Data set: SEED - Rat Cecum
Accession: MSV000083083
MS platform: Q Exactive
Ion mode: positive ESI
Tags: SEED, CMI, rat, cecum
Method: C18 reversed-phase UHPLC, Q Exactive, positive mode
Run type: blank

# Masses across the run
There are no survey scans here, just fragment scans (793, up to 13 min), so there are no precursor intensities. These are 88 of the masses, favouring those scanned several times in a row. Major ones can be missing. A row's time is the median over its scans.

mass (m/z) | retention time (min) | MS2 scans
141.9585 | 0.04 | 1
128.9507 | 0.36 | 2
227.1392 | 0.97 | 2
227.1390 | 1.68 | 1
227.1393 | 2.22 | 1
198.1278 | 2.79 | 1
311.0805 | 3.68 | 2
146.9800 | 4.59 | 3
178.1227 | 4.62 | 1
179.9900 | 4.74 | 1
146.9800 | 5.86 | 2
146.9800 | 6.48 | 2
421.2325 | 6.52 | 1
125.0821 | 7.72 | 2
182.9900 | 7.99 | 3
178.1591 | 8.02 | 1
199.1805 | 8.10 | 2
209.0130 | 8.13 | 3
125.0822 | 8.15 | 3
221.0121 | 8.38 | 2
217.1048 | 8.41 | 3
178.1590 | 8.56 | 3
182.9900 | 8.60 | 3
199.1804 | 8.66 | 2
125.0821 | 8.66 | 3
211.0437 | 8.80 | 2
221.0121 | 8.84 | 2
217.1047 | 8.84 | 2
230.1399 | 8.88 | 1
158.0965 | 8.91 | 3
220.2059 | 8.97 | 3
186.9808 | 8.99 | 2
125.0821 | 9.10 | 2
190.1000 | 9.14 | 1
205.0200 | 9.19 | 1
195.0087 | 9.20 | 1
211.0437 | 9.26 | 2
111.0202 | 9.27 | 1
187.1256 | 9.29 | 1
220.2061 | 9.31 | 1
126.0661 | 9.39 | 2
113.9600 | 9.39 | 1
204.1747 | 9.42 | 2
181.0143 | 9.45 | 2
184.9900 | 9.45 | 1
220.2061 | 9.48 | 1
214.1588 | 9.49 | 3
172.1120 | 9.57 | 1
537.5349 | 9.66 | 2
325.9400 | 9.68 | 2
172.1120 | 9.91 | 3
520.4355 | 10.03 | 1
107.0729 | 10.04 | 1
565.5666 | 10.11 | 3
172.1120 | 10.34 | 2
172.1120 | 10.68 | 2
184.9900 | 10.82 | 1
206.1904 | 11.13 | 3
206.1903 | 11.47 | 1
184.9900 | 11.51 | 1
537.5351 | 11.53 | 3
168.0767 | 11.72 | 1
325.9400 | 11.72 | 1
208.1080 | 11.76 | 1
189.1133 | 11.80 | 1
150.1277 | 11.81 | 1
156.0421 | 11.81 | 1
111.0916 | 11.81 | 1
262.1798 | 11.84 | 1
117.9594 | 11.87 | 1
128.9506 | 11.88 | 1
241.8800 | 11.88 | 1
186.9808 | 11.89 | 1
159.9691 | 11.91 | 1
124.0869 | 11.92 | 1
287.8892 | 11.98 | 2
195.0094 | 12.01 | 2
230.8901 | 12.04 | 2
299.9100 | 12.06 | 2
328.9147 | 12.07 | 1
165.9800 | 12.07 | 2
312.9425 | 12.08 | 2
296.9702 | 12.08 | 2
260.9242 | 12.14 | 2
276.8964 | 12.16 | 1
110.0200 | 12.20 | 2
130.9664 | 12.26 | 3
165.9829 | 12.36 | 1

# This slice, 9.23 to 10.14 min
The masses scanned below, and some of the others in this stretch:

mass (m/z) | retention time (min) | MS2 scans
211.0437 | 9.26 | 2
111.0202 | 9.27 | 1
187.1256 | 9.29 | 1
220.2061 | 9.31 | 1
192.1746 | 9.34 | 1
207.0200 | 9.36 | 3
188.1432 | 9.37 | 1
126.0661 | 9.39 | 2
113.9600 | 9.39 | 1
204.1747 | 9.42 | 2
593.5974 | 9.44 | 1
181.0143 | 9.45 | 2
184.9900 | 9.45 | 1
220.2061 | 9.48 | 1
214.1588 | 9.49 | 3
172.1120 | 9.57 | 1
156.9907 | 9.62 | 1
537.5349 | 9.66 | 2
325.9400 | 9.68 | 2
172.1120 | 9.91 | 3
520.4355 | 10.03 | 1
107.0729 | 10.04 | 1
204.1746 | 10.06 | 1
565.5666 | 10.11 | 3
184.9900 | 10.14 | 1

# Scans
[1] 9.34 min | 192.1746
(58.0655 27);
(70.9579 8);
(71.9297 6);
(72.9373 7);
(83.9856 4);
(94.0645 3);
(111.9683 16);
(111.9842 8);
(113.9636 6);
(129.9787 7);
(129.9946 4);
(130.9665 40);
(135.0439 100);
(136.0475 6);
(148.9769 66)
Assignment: The ion is C13H22N+. A better scan would help confirm this. Much of the strong signal is not assigned to this ion.

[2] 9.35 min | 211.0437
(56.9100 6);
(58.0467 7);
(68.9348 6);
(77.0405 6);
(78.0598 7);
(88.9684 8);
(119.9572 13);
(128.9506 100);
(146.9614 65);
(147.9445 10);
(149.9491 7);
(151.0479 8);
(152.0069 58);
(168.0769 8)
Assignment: Likely inorganic or metal-containing ion.

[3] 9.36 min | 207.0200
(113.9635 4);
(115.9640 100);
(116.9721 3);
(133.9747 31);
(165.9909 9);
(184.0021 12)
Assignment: Likely inorganic or metal-containing ion. A better scan would help confirm this.

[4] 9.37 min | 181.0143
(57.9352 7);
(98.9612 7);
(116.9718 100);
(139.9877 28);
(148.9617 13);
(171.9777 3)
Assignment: Likely inorganic or metal-containing ion.

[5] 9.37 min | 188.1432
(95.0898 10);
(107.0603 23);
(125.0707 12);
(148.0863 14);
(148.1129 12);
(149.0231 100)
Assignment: Tentative composition C13H18N+. A better scan would help confirm this. Much of the strong signal is not assigned to this ion.

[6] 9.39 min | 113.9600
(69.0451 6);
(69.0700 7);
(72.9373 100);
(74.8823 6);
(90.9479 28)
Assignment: Likely inorganic or metal-containing ion.

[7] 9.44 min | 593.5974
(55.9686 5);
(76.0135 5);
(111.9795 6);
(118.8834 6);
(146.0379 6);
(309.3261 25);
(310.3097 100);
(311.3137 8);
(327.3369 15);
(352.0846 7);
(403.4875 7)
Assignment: Likely formula C38H76N2O2 ([M+H]+, ion C38H77N2O2+). A better scan would help confirm this.
Possible structures for C38H76N2O2 [M+H]+ (probability):
- CCCCCCCCCCCCCCCCCC(=O)NCCNC(=O)CCCCCCCCCCCCCCCCC, p=0.46
- CC(C)CCCCCCCCCCCCCCC(=O)NCCNC(=O)CCCCCCCCCCCCCCC(C)C, p=0.23
- other, p=0.31
Annotated peaks:
- 327.3369 = C20H43N2O+
- 310.3097 = C20H40NO+
- 309.3261 = C20H41N2+

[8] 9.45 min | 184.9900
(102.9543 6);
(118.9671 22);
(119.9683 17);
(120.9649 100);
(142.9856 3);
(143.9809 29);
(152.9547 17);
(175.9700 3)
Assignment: Likely inorganic or metal-containing ion.

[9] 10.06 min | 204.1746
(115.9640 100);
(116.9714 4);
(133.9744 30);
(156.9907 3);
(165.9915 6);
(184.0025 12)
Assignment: Tentative composition C14H22N+. A better scan would help confirm this. Much of the strong signal is not assigned to this ion.

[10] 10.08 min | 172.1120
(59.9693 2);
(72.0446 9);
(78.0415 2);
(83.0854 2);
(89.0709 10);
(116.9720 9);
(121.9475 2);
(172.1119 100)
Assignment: Unknown.

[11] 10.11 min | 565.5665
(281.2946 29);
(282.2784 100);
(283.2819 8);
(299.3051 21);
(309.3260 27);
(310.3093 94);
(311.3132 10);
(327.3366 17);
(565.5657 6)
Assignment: Likely N-[2-(hexadecanoylamino)ethyl]octadecanamide, CCCCCCCCCCCCCCCCCC(=O)NCCNC(=O)CCCCCCCCCCCCCCC or a close isomer (C36H72N2O2, [M+H]+). Class: Fatty Acyls.
Annotated peaks:
- 565.5657 = C36H73N2O2+ precursor
- 327.3366 = C20H43N2O+
- 310.3093 = C20H40NO+
- 309.3260 = C20H41N2+
- 299.3051 = C18H39N2O+
- 282.2784 = C18H36NO+
- 281.2946 = C18H37N2+

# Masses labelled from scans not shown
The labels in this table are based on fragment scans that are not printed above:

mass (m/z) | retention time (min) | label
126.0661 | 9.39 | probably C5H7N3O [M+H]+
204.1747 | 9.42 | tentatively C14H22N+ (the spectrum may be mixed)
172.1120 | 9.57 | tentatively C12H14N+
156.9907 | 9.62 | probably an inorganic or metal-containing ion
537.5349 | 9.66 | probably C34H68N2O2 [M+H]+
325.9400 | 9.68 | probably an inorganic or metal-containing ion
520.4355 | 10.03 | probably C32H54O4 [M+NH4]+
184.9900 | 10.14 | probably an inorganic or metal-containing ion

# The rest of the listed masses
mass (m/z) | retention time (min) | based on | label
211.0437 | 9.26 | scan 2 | probably an inorganic or metal-containing ion
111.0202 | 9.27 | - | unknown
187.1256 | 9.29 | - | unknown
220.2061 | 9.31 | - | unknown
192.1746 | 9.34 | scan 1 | probably C13H22N+ (the spectrum may be mixed)
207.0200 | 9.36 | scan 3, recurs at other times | probably an inorganic or metal-containing ion (perhaps background, or a peak's tail)
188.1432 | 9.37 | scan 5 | tentatively C13H18N+ (the spectrum may be mixed)
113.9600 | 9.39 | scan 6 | probably an inorganic or metal-containing ion
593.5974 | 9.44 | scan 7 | probably C38H76N2O2 [M+H]+
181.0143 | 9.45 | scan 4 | probably an inorganic or metal-containing ion
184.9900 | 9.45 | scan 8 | probably an inorganic or metal-containing ion
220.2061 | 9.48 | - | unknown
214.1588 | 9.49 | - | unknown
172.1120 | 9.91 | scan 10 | unknown
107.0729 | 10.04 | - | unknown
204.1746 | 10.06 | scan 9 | tentatively C14H22N+ (the spectrum may be mixed)
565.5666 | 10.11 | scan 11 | likely N-[2-(hexadecanoylamino)ethyl]octadecanamide or an isomer, C36H72N2O2 [M+H]+, usually a lab contaminant